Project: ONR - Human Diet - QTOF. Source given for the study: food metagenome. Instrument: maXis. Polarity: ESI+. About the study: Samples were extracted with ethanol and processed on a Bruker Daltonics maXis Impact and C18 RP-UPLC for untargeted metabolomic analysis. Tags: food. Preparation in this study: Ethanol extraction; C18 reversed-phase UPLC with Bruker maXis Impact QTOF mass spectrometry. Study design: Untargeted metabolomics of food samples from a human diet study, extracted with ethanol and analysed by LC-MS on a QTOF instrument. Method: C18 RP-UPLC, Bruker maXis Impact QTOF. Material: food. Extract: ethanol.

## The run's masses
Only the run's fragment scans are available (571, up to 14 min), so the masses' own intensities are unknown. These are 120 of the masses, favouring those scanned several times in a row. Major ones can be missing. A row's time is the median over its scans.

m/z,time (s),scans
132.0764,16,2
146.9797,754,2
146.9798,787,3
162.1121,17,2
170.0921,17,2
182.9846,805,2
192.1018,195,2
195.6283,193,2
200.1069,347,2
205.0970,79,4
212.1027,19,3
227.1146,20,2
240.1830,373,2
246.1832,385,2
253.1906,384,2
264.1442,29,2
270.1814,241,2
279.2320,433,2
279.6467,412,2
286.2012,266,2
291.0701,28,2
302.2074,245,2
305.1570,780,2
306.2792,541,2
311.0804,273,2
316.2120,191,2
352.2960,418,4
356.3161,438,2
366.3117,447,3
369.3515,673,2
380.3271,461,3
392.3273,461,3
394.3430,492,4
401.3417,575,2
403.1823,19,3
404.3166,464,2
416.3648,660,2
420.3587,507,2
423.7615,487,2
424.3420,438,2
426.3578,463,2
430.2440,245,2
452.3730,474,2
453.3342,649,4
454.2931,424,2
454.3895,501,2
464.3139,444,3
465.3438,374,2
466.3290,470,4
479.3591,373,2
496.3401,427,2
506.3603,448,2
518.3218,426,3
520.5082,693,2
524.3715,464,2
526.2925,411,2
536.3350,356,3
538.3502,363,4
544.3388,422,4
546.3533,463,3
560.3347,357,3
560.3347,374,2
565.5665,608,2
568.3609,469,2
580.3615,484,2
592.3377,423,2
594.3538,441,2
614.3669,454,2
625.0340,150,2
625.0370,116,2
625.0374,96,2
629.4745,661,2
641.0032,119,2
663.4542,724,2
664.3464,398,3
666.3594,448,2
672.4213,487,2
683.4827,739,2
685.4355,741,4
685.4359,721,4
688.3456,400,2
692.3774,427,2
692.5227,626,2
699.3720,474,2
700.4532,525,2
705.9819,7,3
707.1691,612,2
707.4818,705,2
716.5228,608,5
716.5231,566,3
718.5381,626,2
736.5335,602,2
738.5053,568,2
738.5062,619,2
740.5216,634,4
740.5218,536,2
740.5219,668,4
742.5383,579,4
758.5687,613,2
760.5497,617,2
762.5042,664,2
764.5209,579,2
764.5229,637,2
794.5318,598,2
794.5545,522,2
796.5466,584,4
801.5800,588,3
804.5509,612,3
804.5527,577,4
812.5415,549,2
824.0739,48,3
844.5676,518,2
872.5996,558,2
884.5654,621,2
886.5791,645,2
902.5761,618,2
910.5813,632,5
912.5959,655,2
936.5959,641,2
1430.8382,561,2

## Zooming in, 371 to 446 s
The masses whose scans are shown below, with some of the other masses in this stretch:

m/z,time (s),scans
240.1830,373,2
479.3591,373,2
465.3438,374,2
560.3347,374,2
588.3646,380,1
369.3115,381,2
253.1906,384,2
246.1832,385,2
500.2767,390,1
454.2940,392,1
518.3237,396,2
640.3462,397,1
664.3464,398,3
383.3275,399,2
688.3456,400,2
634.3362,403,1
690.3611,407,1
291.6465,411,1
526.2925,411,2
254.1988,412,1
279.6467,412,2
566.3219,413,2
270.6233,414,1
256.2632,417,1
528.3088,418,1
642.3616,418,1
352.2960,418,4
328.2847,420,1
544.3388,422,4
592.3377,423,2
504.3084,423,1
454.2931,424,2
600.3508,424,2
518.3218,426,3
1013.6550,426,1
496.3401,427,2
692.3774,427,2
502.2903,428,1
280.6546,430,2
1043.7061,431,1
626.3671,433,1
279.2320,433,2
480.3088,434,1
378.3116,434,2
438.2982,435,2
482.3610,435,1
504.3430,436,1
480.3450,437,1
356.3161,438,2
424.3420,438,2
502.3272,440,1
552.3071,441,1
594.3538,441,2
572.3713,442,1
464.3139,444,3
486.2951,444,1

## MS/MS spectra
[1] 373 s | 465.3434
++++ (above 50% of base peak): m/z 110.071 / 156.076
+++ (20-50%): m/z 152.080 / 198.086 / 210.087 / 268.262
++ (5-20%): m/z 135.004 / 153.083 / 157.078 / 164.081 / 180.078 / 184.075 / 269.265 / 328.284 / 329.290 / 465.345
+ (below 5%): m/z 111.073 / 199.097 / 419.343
[M+H]+ of C25H44N4O4; a weak lead is CCCCCCCCCCCCCCCC(=O)NCCC(=O)NC(Cc1cnc[nH]1)C(=O)O or something close to it.
Peak formulas, by exact mass: 465.345 C25H45N4O4+ precursor; 329.290 C17H37N4O2+; 328.284 C19H38NO3+; 210.087 C9H12N3O3+; 198.086 C8H12N3O3+; 180.078 C10H12O3+•; 164.081 C8H10N3O+; 156.076 C6H10N3O2+; 110.071 C5H8N3+

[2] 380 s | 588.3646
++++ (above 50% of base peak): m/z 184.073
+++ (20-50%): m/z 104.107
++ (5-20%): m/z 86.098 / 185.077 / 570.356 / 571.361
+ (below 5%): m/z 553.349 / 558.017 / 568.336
Lipid PC 22:3 (C30H54NO8P, [M+H]+); chains and positions are not fixed.
Peak formulas, by exact mass: 570.356 C30H53NO7P+ (H2O lost); 104.107 C5H14NO+

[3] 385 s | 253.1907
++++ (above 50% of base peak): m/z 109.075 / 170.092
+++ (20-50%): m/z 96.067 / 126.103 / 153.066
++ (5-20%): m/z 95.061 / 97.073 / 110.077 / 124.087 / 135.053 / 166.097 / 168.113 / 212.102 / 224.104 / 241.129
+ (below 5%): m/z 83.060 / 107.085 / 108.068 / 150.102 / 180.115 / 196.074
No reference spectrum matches. No confident formula. Fragments with one fitting formula: 153.066 C7H9N2O2+, 109.075 C6H9N2+.

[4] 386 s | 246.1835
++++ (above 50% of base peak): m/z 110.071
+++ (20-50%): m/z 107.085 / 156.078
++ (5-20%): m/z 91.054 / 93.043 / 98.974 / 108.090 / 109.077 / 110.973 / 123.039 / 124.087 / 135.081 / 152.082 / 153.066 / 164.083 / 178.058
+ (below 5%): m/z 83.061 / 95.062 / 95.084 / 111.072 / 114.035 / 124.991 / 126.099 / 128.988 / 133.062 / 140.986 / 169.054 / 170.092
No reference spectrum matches. No confident formula. Fragments with one fitting formula: 107.085 C8H11+, 91.054 C7H7+.

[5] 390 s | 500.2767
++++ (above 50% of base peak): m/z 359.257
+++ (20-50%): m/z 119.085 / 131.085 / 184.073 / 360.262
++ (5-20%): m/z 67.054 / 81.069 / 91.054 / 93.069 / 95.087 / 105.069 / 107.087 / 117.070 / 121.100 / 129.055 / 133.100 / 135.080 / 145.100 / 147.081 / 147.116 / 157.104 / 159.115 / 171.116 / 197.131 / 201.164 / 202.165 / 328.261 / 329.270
Composition C25H43NO7P+; not identified further. Likely class: Glycerophospholipids.
Peak formulas, by exact mass: 359.257 C23H35O3+; 201.164 C15H21+; 171.116 C13H15+; 147.116 C11H15+; 145.100 C11H13+; 135.080 C9H11O+; 131.085 C10H11+; 129.055 C6H9O3+; 121.100 C9H13+; 119.085 C9H11+; 117.070 C9H9+; 105.069 C8H9+; 93.069 C7H9+; 91.054 C7H7+; 81.069 C6H9+; 67.054 C5H7+

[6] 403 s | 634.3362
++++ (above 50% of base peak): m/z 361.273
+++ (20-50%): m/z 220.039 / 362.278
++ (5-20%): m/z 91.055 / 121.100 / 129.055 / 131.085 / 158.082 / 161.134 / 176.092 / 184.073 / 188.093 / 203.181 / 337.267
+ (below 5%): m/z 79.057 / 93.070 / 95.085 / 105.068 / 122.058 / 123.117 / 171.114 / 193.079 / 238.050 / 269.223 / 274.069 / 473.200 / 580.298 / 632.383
Best ion formula, uncertain: C30H53NO11P+.
Peak formulas, by exact mass: 361.273 C23H37O3+; 238.050 C14H8NO3+; 176.092 C7H14NO4+; 131.085 C10H11+; 129.055 C6H9O3+; 123.117 C9H15+; 121.100 C9H13+; 95.085 C7H11+; 93.070 C7H9+; 91.055 C7H7+

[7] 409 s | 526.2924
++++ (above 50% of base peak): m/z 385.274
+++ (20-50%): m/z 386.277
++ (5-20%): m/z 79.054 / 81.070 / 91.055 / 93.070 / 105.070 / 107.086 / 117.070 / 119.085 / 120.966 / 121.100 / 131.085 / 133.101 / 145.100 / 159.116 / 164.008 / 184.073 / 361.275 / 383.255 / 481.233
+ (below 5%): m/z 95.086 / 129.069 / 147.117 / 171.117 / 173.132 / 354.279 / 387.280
Composition C27H45NO7P+; not identified further. Likely class: Glycerophospholipids.
Peak formulas, by exact mass: 481.233 C25H38O7P+ (C2H7N lost); 385.274 C25H37O3+; 383.255 C18H40O6P+; 354.279 C24H36NO+; 159.116 C12H15+; 147.117 C11H15+; 145.100 C11H13+; 133.101 C10H13+; 131.085 C10H11+; 121.100 C9H13+; 119.085 C9H11+; 117.070 C9H9+; 107.086 C8H11+; 105.070 C8H9+; 95.086 C7H11+; 93.070 C7H9+; 91.055 C7H7+; 81.070 C6H9+; 79.054 C6H7+

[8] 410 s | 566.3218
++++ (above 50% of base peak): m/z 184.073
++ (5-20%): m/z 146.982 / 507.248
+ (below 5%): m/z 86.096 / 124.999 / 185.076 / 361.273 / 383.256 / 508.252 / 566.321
Composition C28H50NNaO7P+; not identified further. Likely class: Glycerophospholipids.
Peak formulas, by exact mass: 566.321 C28H50NNaO7P+ precursor; 507.248 C25H41NaO7P+ (C3H9N lost); 361.273 C23H37O3+; 146.982 C2H5NaO4P+; 86.096 C5H12N+

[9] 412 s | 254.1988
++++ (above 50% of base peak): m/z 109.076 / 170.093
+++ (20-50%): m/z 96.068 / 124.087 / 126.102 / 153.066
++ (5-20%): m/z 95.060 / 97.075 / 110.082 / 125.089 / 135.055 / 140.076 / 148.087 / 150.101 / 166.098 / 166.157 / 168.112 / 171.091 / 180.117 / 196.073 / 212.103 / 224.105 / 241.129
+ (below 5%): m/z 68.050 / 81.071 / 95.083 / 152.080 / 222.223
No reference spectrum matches. No confident formula. Fragments with one fitting formula: 168.112 C8H14N3O+, 126.102 C6H12N3+, 124.087 C6H10N3+, 109.076 C6H9N2+, 97.075 C5H9N2+, 95.060 C5H7N2+.

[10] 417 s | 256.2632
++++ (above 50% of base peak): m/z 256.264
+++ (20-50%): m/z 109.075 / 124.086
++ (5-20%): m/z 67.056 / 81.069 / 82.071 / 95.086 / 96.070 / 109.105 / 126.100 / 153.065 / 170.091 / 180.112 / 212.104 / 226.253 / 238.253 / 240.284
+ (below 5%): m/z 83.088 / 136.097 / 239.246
Best ion formula, uncertain: C16H34NO+. The call may need more than this one scan.

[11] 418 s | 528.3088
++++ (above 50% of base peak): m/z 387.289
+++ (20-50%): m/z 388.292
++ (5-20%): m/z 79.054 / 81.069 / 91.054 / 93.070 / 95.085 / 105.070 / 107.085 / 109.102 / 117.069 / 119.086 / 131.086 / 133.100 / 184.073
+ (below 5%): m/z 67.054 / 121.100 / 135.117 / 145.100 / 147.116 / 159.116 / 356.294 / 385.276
Composition C27H47NO7P+; not identified further. Likely class: Glycerophospholipids.
Peak formulas, by exact mass: 387.289 C25H39O3+; 145.100 C11H13+; 135.117 C10H15+; 131.086 C10H11+; 121.100 C9H13+; 119.086 C9H11+; 117.069 C9H9+; 109.102 C8H13+; 107.085 C8H11+; 105.070 C8H9+; 95.085 C7H11+; 93.070 C7H9+; 91.054 C7H7+; 81.069 C6H9+; 79.054 C6H7+

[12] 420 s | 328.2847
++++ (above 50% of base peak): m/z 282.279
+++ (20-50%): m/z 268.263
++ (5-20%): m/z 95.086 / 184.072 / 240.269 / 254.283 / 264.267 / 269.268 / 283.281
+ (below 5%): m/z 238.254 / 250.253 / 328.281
C19H38NO3+; most likely C19H37NO3 as [M+H]+. No structure assigned.
Peak formulas, by exact mass: 328.281 C19H38NO3+ precursor; 282.279 C18H36NO+ (CH2O2 lost); 268.263 C17H34NO+ (C2H4O2 lost); 254.283 C17H36N+ (C2H2O3 lost); 95.086 C7H11+

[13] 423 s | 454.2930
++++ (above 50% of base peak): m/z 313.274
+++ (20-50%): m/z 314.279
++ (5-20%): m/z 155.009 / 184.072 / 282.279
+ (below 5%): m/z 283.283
Composition C21H45NO7P+; not identified further. Likely class: Glycerophospholipids.
Peak formulas, by exact mass: 313.274 C19H37O3+; 282.279 C18H36NO+

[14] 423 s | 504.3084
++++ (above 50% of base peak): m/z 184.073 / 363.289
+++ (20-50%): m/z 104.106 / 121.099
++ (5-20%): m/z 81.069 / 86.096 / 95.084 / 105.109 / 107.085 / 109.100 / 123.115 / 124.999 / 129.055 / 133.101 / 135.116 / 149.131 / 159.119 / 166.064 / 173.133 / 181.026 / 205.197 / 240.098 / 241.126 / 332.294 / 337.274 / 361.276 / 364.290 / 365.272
Composition C25H47NO7P+; not identified further. Likely class: Glycerophospholipids.
Peak formulas, by exact mass: 363.289 C23H39O3+; 337.274 C21H37O3+; 332.294 C22H38NO+; 181.026 C5H10O5P+; 173.133 C13H17+; 166.064 C12H8N+; 135.116 C10H15+; 133.101 C10H13+; 129.055 C6H9O3+; 124.999 C2H6O4P+; 109.100 C8H13+; 107.085 C8H11+; 104.106 C5H14NO+; 86.096 C5H12N+; 81.069 C6H9+

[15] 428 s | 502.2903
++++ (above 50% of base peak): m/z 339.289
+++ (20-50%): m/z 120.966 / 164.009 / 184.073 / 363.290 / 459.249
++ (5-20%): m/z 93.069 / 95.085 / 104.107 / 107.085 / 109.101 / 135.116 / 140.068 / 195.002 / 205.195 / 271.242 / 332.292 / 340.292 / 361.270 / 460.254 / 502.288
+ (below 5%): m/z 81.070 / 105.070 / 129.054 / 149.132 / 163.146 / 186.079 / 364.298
Composition C23H46NNaO7P+; not identified further. Likely class: Glycerophospholipids.
Peak formulas, by exact mass: 502.288 C23H46NNaO7P+ precursor; 459.249 C21H41NaO7P+ (C2H5N lost); 364.298 C19H43NO3P+; 361.270 C21H38NaO3+; 339.289 C21H39O3+; 332.292 C20H39NNaO+; 271.242 C20H31+; 205.195 C15H25+; 195.002 C3H9NaO6P+; 164.009 C2H8NNaO4P+; 149.132 C11H17+; 140.068 C5H11NNaO2+; 135.116 C10H15+; 129.054 C6H9O3+; 109.101 C8H13+; 107.085 C8H11+; 104.107 C5H14NO+; 95.085 C7H11+; 93.069 C7H9+

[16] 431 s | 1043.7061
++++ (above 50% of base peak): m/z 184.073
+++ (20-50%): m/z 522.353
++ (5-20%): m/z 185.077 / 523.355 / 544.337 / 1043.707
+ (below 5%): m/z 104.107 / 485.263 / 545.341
Composition C52H105N2O14P2+; not identified further. Likely class: Glycerophospholipids.
Peak formulas, by exact mass: 1043.707 C52H105N2O14P2+ precursor; 104.107 C5H14NO+

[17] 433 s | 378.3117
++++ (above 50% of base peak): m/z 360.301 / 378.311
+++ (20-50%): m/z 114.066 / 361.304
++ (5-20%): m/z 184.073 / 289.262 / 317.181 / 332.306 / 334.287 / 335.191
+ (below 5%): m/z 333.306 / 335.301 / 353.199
Composition C22H40N3O2+; not identified further.
Peak formulas, by exact mass: 378.311 C22H40N3O2+ precursor; 360.301 C22H38N3O+ (H2O lost); 332.306 C21H38N3+ (CH2O2 lost); 289.262 C19H33N2+ (C3H7NO2 lost); 114.066 C4H8N3O+

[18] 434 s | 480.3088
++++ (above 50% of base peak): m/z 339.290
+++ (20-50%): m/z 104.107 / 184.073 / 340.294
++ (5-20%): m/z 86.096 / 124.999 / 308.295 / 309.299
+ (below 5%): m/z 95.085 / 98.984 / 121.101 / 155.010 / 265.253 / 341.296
Composition C23H47NO7P+; not identified further. Likely class: Glycerophospholipids.
Peak formulas, by exact mass: 339.290 C21H39O3+; 308.295 C20H38NO+; 155.010 C3H8O5P+; 124.999 C2H6O4P+; 104.107 C5H14NO+; 86.096 C5H12N+

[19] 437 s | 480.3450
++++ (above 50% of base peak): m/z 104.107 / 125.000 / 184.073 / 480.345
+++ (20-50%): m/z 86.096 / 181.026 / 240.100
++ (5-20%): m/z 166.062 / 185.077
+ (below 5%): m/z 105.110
Composition C24H51NO6P+; not identified further. Likely class: Glycerophospholipids.
Peak formulas, by exact mass: 480.345 C24H51NO6P+ precursor; 240.100 C8H19NO5P+; 181.026 C5H10O5P+; 166.062 C5H13NO3P+; 125.000 C2H6O4P+; 104.107 C5H14NO+; 86.096 C5H12N+

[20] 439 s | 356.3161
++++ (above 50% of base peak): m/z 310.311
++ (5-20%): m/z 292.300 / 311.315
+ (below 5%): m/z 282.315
C21H42NO3+; most likely C21H41NO3 as [M+H]+. No structure assigned.
Peak formulas, by exact mass: 310.311 C20H40NO+ (CH2O2 lost); 292.300 C20H38N+ (CH2O2 + H2O lost)

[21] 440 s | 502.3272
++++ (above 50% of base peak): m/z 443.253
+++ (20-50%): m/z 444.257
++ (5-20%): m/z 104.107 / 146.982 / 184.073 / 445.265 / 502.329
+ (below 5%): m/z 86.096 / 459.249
C24H50NNaO6P+; most likely C24H50NO6P as [M+Na]+. No structure assigned. Likely class: Glycerophospholipids.
Peak formulas, by exact mass: 502.329 C24H50NNaO6P+ precursor; 443.253 C21H41NaO6P+ (C3H9N lost); 146.982 C2H5NaO4P+; 104.107 C5H14NO+; 86.096 C5H12N+

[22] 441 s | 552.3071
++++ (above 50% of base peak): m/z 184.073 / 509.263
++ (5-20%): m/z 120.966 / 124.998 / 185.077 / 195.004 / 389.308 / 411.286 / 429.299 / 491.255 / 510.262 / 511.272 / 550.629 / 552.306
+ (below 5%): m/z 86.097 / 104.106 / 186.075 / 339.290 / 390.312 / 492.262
Composition C27H48NNaO7P+; not identified further. Likely class: Glycerophospholipids.
Peak formulas, by exact mass: 552.306 C27H48NNaO7P+ precursor; 509.263 C25H43NaO7P+ (C2H5N lost); 411.286 C25H40NaO3+; 104.106 C5H14NO+; 86.097 C5H12N+

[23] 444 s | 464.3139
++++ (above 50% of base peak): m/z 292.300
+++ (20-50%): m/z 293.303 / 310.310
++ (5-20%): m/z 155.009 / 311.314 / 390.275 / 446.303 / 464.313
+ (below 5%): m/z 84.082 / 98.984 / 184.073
C23H47NO6P+; most likely C23H46NO6P as [M+H]+. No structure assigned. Likely class: Glycerophospholipids.
Peak formulas, by exact mass: 464.313 C23H47NO6P+ precursor; 446.303 C23H45NO5P+ (H2O lost); 390.275 C20H41NO4P+ (C3H6O2 lost); 310.310 C20H40NO+; 292.300 C20H38N+; 155.009 C3H8O5P+
Candidates for C23H46NO6P [M+H]+, with the chance of each: CCCCCC=CCC=CCCCCCCCCNCCOP(=O)(O)OCC(O)CO (in silico) (0.14); other (0.86)

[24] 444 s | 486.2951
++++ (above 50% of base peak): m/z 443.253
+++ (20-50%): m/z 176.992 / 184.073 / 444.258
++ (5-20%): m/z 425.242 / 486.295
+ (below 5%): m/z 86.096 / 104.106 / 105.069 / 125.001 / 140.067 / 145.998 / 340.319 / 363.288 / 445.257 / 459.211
Elutes with scan 23, and the two masses fit one molecule, C23H46NO6P, as [M+H]+ there and [M+Na]+ here. Likely the lipid LPE O-18:2 (C23H46NO6P, [M+Na]+).
Peak formulas, by exact mass: 486.295 C23H46NNaO6P+ precursor; 443.253 C21H41NaO6P+ (C2H5N lost); 425.242 C21H39NaO5P+ (C2H7NO lost); 176.992 C3H7NaO5P+; 145.998 C2H6NNaO3P+

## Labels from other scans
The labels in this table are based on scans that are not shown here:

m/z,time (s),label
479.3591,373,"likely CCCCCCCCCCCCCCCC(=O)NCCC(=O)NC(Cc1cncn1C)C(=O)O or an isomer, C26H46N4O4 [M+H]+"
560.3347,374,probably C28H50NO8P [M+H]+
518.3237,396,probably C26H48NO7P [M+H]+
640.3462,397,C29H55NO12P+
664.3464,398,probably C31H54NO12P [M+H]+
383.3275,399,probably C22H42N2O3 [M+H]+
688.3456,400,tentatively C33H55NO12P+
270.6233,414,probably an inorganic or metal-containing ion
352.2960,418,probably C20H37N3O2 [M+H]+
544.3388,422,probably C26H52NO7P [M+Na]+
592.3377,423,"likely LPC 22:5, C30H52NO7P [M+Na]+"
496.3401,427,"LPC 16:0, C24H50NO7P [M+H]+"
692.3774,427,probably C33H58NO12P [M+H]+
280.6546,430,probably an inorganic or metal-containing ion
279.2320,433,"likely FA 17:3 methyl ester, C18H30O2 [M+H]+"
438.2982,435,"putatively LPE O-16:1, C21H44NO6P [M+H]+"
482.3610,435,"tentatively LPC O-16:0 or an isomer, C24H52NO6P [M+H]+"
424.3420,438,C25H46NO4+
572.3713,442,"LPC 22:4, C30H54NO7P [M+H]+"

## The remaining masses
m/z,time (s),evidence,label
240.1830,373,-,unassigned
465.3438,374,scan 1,"tentatively CCCCCCCCCCCCCCCC(=O)NCCC(=O)NC(Cc1cnc[nH]1)C(=O)O or an isomer, C25H44N4O4 [M+H]+"
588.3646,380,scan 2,"PC 22:3, C30H54NO8P [M+H]+"
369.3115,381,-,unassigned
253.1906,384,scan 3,unassigned
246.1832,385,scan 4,unassigned
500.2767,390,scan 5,C25H43NO7P+
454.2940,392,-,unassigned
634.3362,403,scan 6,tentatively C30H53NO11P+
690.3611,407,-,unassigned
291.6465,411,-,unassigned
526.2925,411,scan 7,C27H45NO7P+
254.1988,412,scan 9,unassigned
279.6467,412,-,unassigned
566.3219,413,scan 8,C28H50NNaO7P+
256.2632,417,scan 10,tentatively C16H34NO+
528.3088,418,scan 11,C27H47NO7P+
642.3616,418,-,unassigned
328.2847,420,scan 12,probably C19H37NO3 [M+H]+
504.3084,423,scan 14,C25H47NO7P+
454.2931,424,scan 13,C21H45NO7P+
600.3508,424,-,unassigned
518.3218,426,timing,probably [M+Na]+ of the molecule that gives 496.3401 (LPC 16:0)
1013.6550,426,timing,probably [2M+Na]+ of the molecule that gives 496.3401 (LPC 16:0)
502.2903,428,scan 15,C23H46NNaO7P+
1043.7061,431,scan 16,C52H105N2O14P2+
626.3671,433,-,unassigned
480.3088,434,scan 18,C23H47NO7P+
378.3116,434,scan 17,C22H40N3O2+
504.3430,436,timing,probably [M+Na]+ of the molecule that gives 482.3610 (tentatively LPC O-16:0 or an isomer)
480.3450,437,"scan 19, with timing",probably [M+H]+ of the molecule that gives 502.3272 (C24H50NO6P)
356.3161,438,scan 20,probably C21H41NO3 [M+H]+
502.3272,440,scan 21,probably C24H50NO6P [M+Na]+
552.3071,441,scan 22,C27H48NNaO7P+
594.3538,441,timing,probably [M+Na]+ of the molecule that gives 572.3713 (LPC 22:4)
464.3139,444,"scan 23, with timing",probably [M+H]+ of the molecule that gives 486.2951 (likely LPE O-18:2)
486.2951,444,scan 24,"likely LPE O-18:2, C23H46NO6P [M+Na]+"

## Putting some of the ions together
- At 427 s, 3 masses probably come from one molecule, LPC 16:0 (C24H50NO7P): 496.3401 [M+H]+, 518.3218 [M+Na]+ and 1013.6550 [2M+Na]+.
- At 435 s, 2 masses probably come from one molecule, tentatively LPC O-16:0 or an isomer (C24H52NO6P): 482.3610 [M+H]+ and 504.3430 [M+Na]+.
- At 440 s, 2 masses probably come from one molecule, C24H50NO6P: 502.3272 [M+Na]+ and 480.3450 [M+H]+.
- At 442 s, 2 masses probably come from one molecule, LPC 22:4 (C30H54NO7P): 572.3713 [M+H]+ and 594.3538 [M+Na]+.
- At 444 s, 2 masses probably come from one molecule, likely LPE O-18:2 (C23H46NO6P): 486.2951 [M+Na]+ and 464.3139 [M+H]+.